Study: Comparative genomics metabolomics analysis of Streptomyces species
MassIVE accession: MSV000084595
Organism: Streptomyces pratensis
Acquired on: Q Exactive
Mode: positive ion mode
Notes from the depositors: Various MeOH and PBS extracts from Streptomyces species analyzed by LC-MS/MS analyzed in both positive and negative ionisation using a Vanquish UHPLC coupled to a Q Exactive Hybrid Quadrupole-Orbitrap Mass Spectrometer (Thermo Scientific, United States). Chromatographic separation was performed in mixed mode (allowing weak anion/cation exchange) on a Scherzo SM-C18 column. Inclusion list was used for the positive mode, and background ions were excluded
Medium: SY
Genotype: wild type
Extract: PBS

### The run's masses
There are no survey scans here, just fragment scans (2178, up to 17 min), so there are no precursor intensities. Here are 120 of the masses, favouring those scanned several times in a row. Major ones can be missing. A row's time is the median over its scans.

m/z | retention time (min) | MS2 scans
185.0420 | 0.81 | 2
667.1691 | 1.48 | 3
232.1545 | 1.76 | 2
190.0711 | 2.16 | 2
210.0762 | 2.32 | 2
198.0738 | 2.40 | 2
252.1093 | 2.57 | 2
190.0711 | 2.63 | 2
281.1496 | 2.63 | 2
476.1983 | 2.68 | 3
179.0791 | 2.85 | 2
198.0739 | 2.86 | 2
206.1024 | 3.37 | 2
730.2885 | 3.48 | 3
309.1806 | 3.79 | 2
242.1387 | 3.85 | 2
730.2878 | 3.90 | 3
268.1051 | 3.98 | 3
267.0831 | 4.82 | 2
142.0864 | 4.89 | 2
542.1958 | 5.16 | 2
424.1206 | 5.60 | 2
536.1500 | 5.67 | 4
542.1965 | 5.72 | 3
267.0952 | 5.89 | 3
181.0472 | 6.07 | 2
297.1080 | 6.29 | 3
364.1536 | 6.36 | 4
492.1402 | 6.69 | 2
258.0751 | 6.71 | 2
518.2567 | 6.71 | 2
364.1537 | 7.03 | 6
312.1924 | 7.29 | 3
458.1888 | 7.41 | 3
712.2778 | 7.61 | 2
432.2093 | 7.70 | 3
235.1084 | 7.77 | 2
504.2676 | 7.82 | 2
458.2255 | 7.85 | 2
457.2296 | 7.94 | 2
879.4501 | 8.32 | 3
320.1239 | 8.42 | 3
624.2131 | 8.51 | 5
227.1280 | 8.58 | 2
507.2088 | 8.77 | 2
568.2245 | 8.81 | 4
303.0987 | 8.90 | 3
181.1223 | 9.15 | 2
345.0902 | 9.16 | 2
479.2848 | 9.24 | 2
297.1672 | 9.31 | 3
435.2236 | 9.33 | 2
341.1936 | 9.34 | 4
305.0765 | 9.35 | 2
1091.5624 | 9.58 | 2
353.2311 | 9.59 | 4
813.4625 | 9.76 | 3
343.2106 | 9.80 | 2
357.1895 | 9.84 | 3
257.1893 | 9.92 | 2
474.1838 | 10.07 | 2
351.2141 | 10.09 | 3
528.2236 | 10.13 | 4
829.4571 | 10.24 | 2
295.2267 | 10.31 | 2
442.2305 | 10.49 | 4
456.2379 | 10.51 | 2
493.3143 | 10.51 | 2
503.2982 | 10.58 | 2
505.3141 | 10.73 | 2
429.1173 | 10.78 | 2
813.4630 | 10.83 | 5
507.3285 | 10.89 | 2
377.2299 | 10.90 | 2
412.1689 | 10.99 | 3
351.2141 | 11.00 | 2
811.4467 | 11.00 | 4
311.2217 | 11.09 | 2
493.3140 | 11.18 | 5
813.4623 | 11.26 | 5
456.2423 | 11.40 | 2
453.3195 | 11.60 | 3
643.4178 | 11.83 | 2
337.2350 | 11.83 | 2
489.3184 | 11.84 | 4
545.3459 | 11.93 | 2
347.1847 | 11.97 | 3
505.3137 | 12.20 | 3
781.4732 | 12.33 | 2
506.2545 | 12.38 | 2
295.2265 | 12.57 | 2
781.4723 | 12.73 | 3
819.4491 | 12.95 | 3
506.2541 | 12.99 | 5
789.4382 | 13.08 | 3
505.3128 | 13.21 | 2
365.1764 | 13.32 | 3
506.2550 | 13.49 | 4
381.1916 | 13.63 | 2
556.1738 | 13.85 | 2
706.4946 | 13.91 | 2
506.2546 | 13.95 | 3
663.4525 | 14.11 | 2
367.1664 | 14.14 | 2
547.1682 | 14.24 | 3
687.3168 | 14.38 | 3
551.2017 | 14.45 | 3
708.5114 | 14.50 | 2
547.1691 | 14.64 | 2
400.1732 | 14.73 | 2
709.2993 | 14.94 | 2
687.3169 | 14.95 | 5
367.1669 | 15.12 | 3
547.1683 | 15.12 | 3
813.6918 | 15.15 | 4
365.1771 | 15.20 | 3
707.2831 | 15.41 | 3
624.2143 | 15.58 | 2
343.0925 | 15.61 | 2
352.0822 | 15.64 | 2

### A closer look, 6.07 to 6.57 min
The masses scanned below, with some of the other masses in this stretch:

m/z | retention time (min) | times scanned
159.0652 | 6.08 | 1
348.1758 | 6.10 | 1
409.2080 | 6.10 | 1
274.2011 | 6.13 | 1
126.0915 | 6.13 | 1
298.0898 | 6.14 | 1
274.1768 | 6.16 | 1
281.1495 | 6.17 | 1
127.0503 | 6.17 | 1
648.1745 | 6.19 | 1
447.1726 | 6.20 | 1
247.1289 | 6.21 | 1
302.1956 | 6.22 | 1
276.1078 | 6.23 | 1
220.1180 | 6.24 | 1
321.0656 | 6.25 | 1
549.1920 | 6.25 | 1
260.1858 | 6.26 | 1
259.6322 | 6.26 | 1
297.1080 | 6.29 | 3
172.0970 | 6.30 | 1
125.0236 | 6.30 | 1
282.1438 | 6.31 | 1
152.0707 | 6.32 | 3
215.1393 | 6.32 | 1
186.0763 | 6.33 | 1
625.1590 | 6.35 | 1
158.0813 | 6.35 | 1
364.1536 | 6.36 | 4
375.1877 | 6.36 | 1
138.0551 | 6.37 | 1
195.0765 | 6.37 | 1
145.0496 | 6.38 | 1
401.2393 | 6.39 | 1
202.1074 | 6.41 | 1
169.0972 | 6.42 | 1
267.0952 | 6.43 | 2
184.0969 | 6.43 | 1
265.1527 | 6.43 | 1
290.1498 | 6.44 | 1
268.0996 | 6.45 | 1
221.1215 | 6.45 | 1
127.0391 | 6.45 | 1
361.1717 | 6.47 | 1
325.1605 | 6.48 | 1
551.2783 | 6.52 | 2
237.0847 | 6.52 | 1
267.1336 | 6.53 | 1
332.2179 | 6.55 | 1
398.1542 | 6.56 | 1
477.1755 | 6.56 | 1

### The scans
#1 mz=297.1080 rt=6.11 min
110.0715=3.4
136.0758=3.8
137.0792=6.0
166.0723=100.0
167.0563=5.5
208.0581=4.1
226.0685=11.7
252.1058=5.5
[M+H]+ of C13H16N2O6; best candidate, uncertain: NC(CC(=O)NC(Cc1ccc(O)cc1)C(=O)O)C(=O)O. A better scan would help confirm this. Confidence 0.57.
Peaks: 166.0723 C5H12NO5+; 167.0563 C5H11O6+
Ranked candidates for C13H16N2O6 [M+H]+: NC(CC(=O)NC(Cc1ccc(O)cc1)C(=O)O)C(=O)O: 0.57; Aspartyltyrosine, NC(CC(=O)O)C(=O)NC(Cc1ccc(O)cc1)C(=O)O: 0.08; not listed: 0.35

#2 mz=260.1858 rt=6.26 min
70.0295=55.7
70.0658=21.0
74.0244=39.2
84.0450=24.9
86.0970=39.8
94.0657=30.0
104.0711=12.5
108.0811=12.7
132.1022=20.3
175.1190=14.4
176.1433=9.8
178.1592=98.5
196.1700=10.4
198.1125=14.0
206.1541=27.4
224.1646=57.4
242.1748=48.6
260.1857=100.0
The ion is C13H26NO4+. Confidence 1.00.
Peaks: 70.0295 C3H4NO+; 70.0658 C4H8N+; 74.0244 C2H4NO2+; 84.0450 C4H6NO+; 86.0970 C5H12N+; 94.0657 C6H8N+; 104.0711 C4H10NO2+; 108.0811 C7H10N+; 132.1022 C6H14NO2+; 176.1433 C12H18N+; 178.1592 C12H20N+; 196.1700 C12H22NO+; 198.1125 C10H16NO3+; 206.1541 C13H20NO+; 224.1646 C13H22NO2+; 242.1748 C13H24NO3+; 260.1857 C13H26NO4+ (precursor)

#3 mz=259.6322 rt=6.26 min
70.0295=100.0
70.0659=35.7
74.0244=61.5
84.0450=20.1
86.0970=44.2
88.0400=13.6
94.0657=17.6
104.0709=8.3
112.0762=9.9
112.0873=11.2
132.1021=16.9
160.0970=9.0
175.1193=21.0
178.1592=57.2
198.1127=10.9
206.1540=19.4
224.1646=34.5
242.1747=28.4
Not annotated.

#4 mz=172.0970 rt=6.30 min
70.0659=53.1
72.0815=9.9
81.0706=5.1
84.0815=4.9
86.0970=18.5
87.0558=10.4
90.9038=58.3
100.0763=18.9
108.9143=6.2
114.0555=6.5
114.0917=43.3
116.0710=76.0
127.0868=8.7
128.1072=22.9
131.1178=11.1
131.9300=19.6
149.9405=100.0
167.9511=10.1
Likely formula C8H13NO3 ([M+H]+, ion C8H14NO3+). Confidence 0.85.
Peaks: 70.0659 C4H8N+; 72.0815 C4H10N+; 81.0706 C6H9+; 84.0815 C5H10N+; 86.0970 C5H12N+; 100.0763 C5H10NO+; 114.0555 C5H8NO2+; 114.0917 C6H12NO+; 116.0710 C5H10NO2+; 128.1072 C7H14NO+
Ranked candidates for C8H13NO3 [M+H]+: 1-propanoylproline, CCC(=O)N1CCCC1C(=O)O: 0.10; not listed: 0.90

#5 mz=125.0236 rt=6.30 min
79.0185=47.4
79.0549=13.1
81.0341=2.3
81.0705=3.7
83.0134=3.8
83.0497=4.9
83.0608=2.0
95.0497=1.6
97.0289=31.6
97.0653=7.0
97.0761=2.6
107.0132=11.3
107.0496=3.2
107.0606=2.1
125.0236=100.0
The ion is C6H5O3+. A better scan would help confirm this. Confidence 0.96.
Peaks: 79.0185 C5H3O+; 81.0341 C5H5O+; 83.0134 C4H3O2+; 97.0289 C5H5O2+; 125.0236 C6H5O3+ (precursor)
Ranked candidates for C6H4O3 [M+H]+: 2,5-Furandicarboxaldehyde, O=Cc1ccc(C=O)o1: 0.11; 6-oxopyran-3-carbaldehyde, O=Cc1ccc(=O)oc1: 0.03; 2-(5-oxofuran-2-ylidene)acetaldehyde, O=CC=C1C=CC(=O)O1: 0.03; 7,8-dioxabicyclo[4.2.0]octa-1,3,5-trien-2-ol, Oc1cccc2ooc12: 0.03; not listed: 0.80

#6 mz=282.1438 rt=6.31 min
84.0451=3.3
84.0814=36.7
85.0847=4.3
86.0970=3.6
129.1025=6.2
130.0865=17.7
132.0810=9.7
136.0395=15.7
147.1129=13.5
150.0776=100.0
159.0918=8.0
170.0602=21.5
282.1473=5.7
Fragments with one fitting formula: 159.0918 C10H11N2+, 150.0776 C6H8N5+, 147.1129 C6H15N2O2+, 132.0810 C9H10N+, 130.0865 C6H12NO2+, 129.1025 C6H13N2O+, 84.0814 C5H10N+. Commonly read as 84.0814 (lysine or pipecolate immonium), though other structures fit.

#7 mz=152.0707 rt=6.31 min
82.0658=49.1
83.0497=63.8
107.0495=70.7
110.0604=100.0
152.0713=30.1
The ion is C8H10NO2+. Confidence 1.00.
Peaks: 82.0658 C5H8N+; 83.0497 C5H7O+; 107.0495 C7H7O+; 110.0604 C6H8NO+; 152.0713 C8H10NO2+ (precursor)

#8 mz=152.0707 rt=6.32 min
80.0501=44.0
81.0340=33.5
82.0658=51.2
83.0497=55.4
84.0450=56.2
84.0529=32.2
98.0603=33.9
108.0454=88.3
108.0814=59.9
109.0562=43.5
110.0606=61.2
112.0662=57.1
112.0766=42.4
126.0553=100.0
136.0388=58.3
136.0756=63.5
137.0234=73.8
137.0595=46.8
The ion is C8H10NO2+. Confidence 0.99.
Peaks: 80.0501 C5H6N+; 81.0340 C5H5O+; 82.0658 C5H8N+; 83.0497 C5H7O+; 84.0450 C4H6NO+; 98.0603 C5H8NO+; 108.0454 C6H6NO+; 108.0814 C7H10N+; 110.0606 C6H8NO+; 126.0553 C6H8NO2+; 136.0388 C7H6NO2+

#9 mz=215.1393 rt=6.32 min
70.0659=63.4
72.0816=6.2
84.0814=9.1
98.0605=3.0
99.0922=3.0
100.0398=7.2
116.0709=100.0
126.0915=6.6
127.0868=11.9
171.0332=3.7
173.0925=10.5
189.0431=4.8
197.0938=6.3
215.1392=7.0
Likely formula C10H18N2O3 ([M+H]+, ion C10H19N2O3+). Confidence 0.91.
Peaks: 70.0659 C4H8N+; 72.0816 C4H10N+; 84.0814 C5H10N+; 100.0398 C4H6NO2+; 116.0709 C5H10NO2+; 126.0915 C7H12NO+; 127.0868 C6H11N2O+; 173.0925 C7H13N2O3+; 215.1392 C10H19N2O3+ (precursor)

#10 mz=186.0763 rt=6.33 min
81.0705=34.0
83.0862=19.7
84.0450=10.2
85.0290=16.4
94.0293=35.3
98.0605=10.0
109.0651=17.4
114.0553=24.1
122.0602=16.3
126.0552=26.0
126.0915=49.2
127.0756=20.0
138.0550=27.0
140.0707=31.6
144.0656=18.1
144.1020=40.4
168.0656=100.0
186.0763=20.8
The ion is C8H12NO4+. Confidence 0.99.
Peaks: 81.0705 C6H9+; 83.0862 C6H11+; 84.0450 C4H6NO+; 85.0290 C4H5O2+; 94.0293 C5H4NO+; 98.0605 C5H8NO+; 109.0651 C7H9O+; 114.0553 C5H8NO2+; 122.0602 C7H8NO+; 126.0552 C6H8NO2+; 127.0756 C7H11O2+; 138.0550 C7H8NO2+; 140.0707 C7H10NO2+; 144.0656 C6H10NO3+; 168.0656 C8H10NO3+; 186.0763 C8H12NO4+ (precursor)

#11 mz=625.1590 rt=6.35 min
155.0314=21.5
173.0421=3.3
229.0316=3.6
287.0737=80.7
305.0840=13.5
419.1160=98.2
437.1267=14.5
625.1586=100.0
Likely formula C22H34O19 ([M+Na]+, ion C22H34NaO19+). Confidence 0.82. Class: Organooxygen compounds.
Peaks: 155.0314 C5H8NaO4+; 287.0737 C10H16NaO8+; 305.0840 C10H18NaO9+; 419.1160 C15H24NaO12+; 437.1267 C15H26NaO13+; 625.1586 C22H34NaO19+ (precursor)
Ranked candidates for C22H34O19 [M+Na]+: Ribocitrin, O=C(O)CCC(CC(=O)O)(OC1OC(CO)C(OC2OC(CO)C(O)C2OC2OC(CO)C(O)C2O)C1O)C(=O)O: 0.46; O=C(O)CCC(CC(=O)O)(OC1OC(CO)C(OC2OC(CO)C(O)C2O)C1OC1OC(CO)C(O)C1O)C(=O)O: 0.18; not listed: 0.36

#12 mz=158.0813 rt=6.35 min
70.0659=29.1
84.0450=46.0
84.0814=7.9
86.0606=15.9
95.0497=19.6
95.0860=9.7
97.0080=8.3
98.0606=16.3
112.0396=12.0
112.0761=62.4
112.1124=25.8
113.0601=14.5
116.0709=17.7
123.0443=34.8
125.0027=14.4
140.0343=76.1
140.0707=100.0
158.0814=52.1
Likely formula C7H11NO3 ([M+H]+, ion C7H12NO3+). Confidence 0.84.
Peaks: 70.0659 C4H8N+; 84.0450 C4H6NO+; 84.0814 C5H10N+; 86.0606 C4H8NO+; 95.0497 C6H7O+; 98.0606 C5H8NO+; 112.0396 C5H6NO2+; 112.0761 C6H10NO+; 113.0601 C6H9O2+; 116.0709 C5H10NO2+; 123.0443 C7H7O2+; 140.0707 C7H10NO2+; 158.0814 C7H12NO3+ (precursor)

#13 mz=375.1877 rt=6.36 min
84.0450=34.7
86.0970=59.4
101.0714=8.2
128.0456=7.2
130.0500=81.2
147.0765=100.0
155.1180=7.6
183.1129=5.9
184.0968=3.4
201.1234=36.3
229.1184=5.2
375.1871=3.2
Tentatively Asp-Ile-Gln, CCC(C)C(NC(=O)C(N)CC(=O)O)C(=O)NC(CCC(N)=O)C(=O)O or a related isomer (C15H26N4O7, [M+H]+). Confidence 0.51. Class: Polypeptides.
Peaks: 84.0450 C4H6NO+; 86.0970 C5H12N+; 101.0714 C4H9N2O+; 128.0456 C4H6N3O2+; 130.0500 C5H8NO3+; 147.0765 C5H11N2O3+; 155.1180 C8H15N2O+; 183.1129 C9H15N2O2+; 201.1234 C9H17N2O3+; 229.1184 C10H17N2O4+; 375.1871 C15H27N4O7+ (precursor)
Ranked candidates for C15H26N4O7 [M+H]+: Asp-Ile-Gln, CCC(C)C(NC(=O)C(N)CC(=O)O)C(=O)NC(CCC(N)=O)C(=O)O: 0.37; not listed: 0.63

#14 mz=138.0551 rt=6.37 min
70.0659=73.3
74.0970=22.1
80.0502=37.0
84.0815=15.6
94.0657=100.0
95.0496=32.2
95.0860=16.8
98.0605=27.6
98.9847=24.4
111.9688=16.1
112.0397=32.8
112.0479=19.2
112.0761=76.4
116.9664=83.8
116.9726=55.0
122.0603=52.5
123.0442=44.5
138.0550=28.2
The ion is C7H8NO2+.

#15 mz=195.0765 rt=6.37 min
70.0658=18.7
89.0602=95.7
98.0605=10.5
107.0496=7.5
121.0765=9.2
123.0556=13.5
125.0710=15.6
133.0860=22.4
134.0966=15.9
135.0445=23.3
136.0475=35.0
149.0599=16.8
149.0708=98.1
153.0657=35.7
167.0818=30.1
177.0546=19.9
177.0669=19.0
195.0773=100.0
Likely formula C9H10N2O3 ([M+H]+, ion C9H11N2O3+). Confidence 0.84.
Peaks: 70.0658 C4H8N+; 98.0605 C5H8NO+; 107.0496 C7H7O+; 121.0765 C7H9N2+; 123.0556 C6H7N2O+; 125.0710 C6H9N2O+; 135.0445 C8H7O2+; 149.0708 C8H9N2O+; 153.0657 C7H9N2O2+; 167.0818 C8H11N2O2+; 177.0669 C9H9N2O2+; 195.0773 C9H11N2O3+ (precursor)

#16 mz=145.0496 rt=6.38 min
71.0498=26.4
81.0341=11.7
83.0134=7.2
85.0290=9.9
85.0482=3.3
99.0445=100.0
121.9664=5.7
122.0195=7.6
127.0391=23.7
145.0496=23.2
The ion is C6H9O4+. Confidence 1.00.
Peaks: 71.0498 C4H7O+; 81.0341 C5H5O+; 83.0134 C4H3O2+; 85.0290 C4H5O2+; 99.0445 C5H7O2+; 127.0391 C6H7O3+; 145.0496 C6H9O4+ (precursor)

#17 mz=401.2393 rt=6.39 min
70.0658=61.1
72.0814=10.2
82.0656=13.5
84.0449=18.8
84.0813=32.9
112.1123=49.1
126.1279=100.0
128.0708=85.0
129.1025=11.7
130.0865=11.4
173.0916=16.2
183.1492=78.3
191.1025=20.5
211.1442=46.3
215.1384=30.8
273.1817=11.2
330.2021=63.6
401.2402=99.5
Ion formula probably C18H33N4O6+. Confidence 0.78.
Peaks: 70.0658 C4H8N+; 72.0814 C4H10N+; 82.0656 C5H8N+; 84.0449 C4H6NO+; 84.0813 C5H10N+; 112.1123 C7H14N+; 126.1279 C8H16N+; 128.0708 C6H10NO2+; 129.1025 C6H13N2O+; 130.0865 C6H12NO2+; 173.0916 C7H13N2O3+; 183.1492 C10H19N2O+; 191.1025 C7H15N2O4+; 211.1442 C11H19N2O2+; 273.1817 C13H25N2O4+; 330.2021 C15H28N3O5+; 401.2402 C18H33N4O6+ (precursor)

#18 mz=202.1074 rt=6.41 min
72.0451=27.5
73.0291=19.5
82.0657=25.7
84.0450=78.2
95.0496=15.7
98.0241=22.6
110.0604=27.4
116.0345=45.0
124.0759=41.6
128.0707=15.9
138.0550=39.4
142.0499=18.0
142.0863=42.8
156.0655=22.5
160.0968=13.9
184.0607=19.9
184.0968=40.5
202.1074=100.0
The ion is C9H16NO4+. Confidence 1.00.
Peaks: 72.0451 C3H6NO+; 73.0291 C3H5O2+; 82.0657 C5H8N+; 84.0450 C4H6NO+; 95.0496 C6H7O+; 98.0241 C4H4NO2+; 110.0604 C6H8NO+; 116.0345 C4H6NO3+; 124.0759 C7H10NO+; 128.0707 C6H10NO2+; 138.0550 C7H8NO2+; 142.0499 C6H8NO3+; 142.0863 C7H12NO2+; 156.0655 C7H10NO3+; 160.0968 C7H14NO3+; 184.0968 C9H14NO3+; 202.1074 C9H16NO4+ (precursor)

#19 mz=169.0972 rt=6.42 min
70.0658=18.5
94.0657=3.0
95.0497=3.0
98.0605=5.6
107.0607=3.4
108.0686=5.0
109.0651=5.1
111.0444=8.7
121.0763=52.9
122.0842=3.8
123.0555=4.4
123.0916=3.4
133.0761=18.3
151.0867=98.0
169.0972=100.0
Likely formula C8H12N2O2 ([M+H]+, ion C8H13N2O2+). Confidence 0.95.
Peaks: 70.0658 C4H8N+; 98.0605 C5H8NO+; 109.0651 C7H9O+; 111.0444 C6H7O2+; 121.0763 C7H9N2+; 123.0555 C6H7N2O+; 133.0761 C8H9N2+; 151.0867 C8H11N2O+; 169.0972 C8H13N2O2+ (precursor)
Ranked candidates for C8H12N2O2 [M+H]+: 2-[5-(2-hydroxyethyl)pyrazin-2-yl]ethanol, OCCc1cnc(CCO)cn1: 0.24; 2-[6-(2-hydroxyethyl)pyrazin-2-yl]ethanol, OCCc1cncc(CCO)n1: 0.15; 2-[3-(2-hydroxyethyl)pyrazin-2-yl]ethanol, OCCc1nccnc1CCO: 0.04; not listed: 0.57

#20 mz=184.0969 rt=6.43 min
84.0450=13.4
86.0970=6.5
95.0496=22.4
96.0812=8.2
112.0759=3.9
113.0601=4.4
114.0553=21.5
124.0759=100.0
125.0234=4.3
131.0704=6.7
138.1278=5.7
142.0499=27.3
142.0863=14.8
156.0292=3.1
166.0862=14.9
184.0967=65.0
The ion is C9H14NO3+. Confidence 0.98.
Peaks: 84.0450 C4H6NO+; 86.0970 C5H12N+; 95.0496 C6H7O+; 96.0812 C6H10N+; 113.0601 C6H9O2+; 114.0553 C5H8NO2+; 124.0759 C7H10NO+; 125.0234 C6H5O3+; 131.0704 C6H11O3+; 142.0499 C6H8NO3+; 142.0863 C7H12NO2+; 166.0862 C9H12NO2+; 184.0967 C9H14NO3+ (precursor)

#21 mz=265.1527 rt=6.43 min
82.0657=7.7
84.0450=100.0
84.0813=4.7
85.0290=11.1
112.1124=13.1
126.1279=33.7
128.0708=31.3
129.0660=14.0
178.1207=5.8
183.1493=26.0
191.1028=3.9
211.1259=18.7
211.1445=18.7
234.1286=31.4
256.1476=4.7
Fragments with one fitting formula: 129.0660 C5H9N2O2+, 128.0708 C6H10NO2+, 126.1279 C8H16N+, 112.1124 C7H14N+, 85.0290 C4H5O2+, 84.0450 C4H6NO+, 82.0657 C5H8N+. Commonly read as 84.0450 (glutamate or glutamine fragment), though other structures fit.

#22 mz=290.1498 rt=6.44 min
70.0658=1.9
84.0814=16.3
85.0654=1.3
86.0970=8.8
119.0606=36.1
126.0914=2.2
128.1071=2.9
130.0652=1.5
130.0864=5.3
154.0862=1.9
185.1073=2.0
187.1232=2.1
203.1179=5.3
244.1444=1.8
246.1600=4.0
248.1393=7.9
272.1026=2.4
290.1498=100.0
Likely formula C15H19N3O3 ([M+H]+, ion C15H20N3O3+). Confidence 0.97.
Peaks: 70.0658 C4H8N+; 84.0814 C5H10N+; 86.0970 C5H12N+; 119.0606 C7H7N2+; 126.0914 C7H12NO+; 128.1071 C7H14NO+; 130.0652 C9H8N+; 130.0864 C6H12NO2+; 154.0862 C8H12NO2+; 185.1073 C12H13N2+; 187.1232 C12H15N2+; 203.1179 C12H15N2O+; 244.1444 C14H18N3O+; 246.1600 C14H20N3O+; 248.1393 C13H18N3O2+; 290.1498 C15H20N3O3+ (precursor)

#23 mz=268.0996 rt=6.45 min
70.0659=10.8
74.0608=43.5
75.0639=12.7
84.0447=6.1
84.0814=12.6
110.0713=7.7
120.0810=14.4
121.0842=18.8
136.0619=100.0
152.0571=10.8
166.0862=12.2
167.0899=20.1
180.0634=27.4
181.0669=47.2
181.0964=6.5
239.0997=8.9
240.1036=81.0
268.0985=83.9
Fragments with one fitting formula: 120.0810 C8H10N+, 84.0814 C5H10N+, 84.0447 C4H6NO+.

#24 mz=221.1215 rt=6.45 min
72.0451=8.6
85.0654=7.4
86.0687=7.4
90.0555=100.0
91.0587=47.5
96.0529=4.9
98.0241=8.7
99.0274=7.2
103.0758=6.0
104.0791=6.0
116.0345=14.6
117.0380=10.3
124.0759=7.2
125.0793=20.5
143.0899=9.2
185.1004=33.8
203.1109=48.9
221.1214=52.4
The ion is C9H18NO5+. What was isolated is the M+1 isotope of that ion.

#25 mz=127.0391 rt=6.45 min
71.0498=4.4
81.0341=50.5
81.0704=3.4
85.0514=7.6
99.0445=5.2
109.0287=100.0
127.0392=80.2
The ion is C6H7O3+. Confidence 1.00.
Peaks: 71.0498 C4H7O+; 81.0341 C5H5O+; 99.0445 C5H7O2+; 109.0287 C6H5O2+; 127.0392 C6H7O3+ (precursor)

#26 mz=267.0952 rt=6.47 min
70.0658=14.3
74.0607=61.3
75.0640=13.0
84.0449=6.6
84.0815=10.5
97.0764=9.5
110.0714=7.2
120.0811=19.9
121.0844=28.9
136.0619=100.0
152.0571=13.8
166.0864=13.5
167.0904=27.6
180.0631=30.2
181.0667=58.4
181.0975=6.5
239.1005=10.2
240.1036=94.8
Likely formula C10H16N2O5 ([M+Na]+, ion C10H16N2NaO5+). Another ion of the same compound would help confirm this. Confidence 0.78.
Peaks: 70.0658 C4H8N+; 74.0607 C3H8NO+; 84.0449 C4H6NO+; 84.0815 C5H10N+; 97.0764 C5H9N2+; 120.0811 C8H10N+; 166.0864 C9H12NO2+; 180.0631 C7H11NNaO3+; 181.0975 C9H13N2O2+; 239.1005 C9H16N2NaO4+

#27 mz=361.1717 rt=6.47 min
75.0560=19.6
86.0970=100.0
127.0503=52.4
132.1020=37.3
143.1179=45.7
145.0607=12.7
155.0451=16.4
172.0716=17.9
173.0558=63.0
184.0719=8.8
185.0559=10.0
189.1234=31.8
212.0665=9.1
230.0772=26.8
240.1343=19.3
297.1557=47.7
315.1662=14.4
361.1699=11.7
Likely formula C14H24N4O7 ([M+H]+, ion C14H25N4O7+). Confidence 0.95.
Peaks: 75.0560 C2H7N2O+; 86.0970 C5H12N+; 127.0503 C5H7N2O2+; 132.1020 C6H14NO2+; 143.1179 C7H15N2O+; 145.0607 C5H9N2O3+; 155.0451 C6H7N2O3+; 172.0716 C6H10N3O3+; 173.0558 C6H9N2O4+; 184.0719 C7H10N3O3+; 185.0559 C7H9N2O4+; 189.1234 C8H17N2O3+; 212.0665 C8H10N3O4+; 230.0772 C8H12N3O5+; 240.1343 C11H18N3O3+; 297.1557 C13H21N4O4+; 315.1662 C13H23N4O5+; 361.1699 C14H25N4O7+ (precursor)

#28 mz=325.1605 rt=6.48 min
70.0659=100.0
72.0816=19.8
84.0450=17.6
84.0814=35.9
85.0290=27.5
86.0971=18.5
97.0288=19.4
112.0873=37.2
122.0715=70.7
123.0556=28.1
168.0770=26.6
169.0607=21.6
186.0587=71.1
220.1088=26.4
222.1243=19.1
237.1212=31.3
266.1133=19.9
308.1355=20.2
Losses from the precursor: NH3 to 308.1355. Fragments with one fitting formula: 168.0770 C7H10N3O2+, 123.0556 C6H7N2O+, 122.0715 C6H8N3+, 112.0873 C5H10N3+, 97.0288 C5H5O2+, 86.0971 C5H12N+, 85.0290 C4H5O2+, 84.0814 C5H10N+, 84.0450 C4H6NO+. Commonly read as 86.0971 (leucine or isoleucine immonium), 84.0814 (lysine or pipecolate immonium), 84.0450 (glutamate or glutamine fragment), though other structures fit.

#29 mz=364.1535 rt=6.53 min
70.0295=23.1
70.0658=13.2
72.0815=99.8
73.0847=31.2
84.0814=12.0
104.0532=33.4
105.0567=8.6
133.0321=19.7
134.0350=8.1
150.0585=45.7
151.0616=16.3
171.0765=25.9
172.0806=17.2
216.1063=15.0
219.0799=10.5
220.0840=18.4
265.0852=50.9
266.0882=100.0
The ion is C14H26N3O6S+. Confidence 1.00.
Peaks: 70.0295 C3H4NO+; 70.0658 C4H8N+; 72.0815 C4H10N+; 84.0814 C5H10N+; 104.0532 C4H10NS+; 133.0321 C5H9O2S+; 150.0585 C5H12NO2S+; 171.0765 C7H11N2O3+; 216.1063 C10H18NO2S+; 219.0799 C8H15N2O3S+; 220.0840 C11H12N2O3+•; 265.0852 C9H17N2O5S+

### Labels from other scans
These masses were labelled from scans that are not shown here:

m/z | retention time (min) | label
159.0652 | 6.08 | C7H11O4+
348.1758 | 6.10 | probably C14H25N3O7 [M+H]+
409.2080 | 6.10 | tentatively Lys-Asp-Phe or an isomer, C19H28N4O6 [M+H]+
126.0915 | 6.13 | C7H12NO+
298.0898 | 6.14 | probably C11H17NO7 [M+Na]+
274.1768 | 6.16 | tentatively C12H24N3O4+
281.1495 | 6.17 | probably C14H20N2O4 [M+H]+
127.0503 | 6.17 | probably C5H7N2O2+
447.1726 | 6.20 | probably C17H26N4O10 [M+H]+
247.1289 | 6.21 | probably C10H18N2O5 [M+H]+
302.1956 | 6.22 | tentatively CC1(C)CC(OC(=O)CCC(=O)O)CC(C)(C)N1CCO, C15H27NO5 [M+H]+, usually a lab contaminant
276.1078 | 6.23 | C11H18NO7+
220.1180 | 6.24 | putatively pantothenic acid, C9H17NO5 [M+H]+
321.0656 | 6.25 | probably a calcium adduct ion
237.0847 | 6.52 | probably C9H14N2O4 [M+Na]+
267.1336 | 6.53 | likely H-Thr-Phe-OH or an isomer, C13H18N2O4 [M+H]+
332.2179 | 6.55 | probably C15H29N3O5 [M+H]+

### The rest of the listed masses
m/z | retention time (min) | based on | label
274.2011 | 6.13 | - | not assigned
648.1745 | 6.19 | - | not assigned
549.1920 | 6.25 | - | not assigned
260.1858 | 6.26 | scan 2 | C13H26NO4+
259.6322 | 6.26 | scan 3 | not assigned
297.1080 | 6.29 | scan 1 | tentatively NC(CC(=O)NC(Cc1ccc(O)cc1)C(=O)O)C(=O)O, C13H16N2O6 [M+H]+
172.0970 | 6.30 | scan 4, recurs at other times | probably C8H13NO3 [M+H]+ (perhaps background, or a peak's tail)
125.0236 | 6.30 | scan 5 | probably C6H5O3+
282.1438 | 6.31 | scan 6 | not assigned
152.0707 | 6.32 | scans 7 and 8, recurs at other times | C8H10NO2+ (perhaps background, or a peak's tail)
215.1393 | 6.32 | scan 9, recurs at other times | probably C10H18N2O3 [M+H]+ (perhaps background, or a peak's tail)
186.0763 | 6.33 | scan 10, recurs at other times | C8H12NO4+ (perhaps background, or a peak's tail)
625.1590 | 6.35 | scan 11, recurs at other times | probably C22H34O19 [M+Na]+ (perhaps background, or a peak's tail)
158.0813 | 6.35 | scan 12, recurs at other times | probably C7H11NO3 [M+H]+ (perhaps background, or a peak's tail)
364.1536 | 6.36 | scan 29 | C14H26N3O6S+
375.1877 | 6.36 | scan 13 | tentatively Asp-Ile-Gln or an isomer, C15H26N4O7 [M+H]+
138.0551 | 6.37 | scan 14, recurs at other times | probably C7H8NO2+ (perhaps background, or a peak's tail)
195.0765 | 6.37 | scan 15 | probably C9H10N2O3 [M+H]+
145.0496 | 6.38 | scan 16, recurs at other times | C6H9O4+ (perhaps background, or a peak's tail)
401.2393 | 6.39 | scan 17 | tentatively C18H33N4O6+
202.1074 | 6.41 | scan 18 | C9H16NO4+
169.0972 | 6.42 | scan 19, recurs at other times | probably C8H12N2O2 [M+H]+ (perhaps background, or a peak's tail)
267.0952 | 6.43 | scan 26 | probably C10H16N2O5 [M+Na]+
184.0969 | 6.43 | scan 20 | C9H14NO3+
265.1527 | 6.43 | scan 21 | not assigned
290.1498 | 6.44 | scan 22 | probably C15H19N3O3 [M+H]+
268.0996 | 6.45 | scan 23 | not assigned
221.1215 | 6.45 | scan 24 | perhaps an isotope peak of C9H18NO5+
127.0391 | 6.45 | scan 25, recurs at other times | C6H7O3+ (perhaps background, or a peak's tail)
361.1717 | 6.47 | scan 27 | probably C14H24N4O7 [M+H]+
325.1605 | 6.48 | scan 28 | not assigned
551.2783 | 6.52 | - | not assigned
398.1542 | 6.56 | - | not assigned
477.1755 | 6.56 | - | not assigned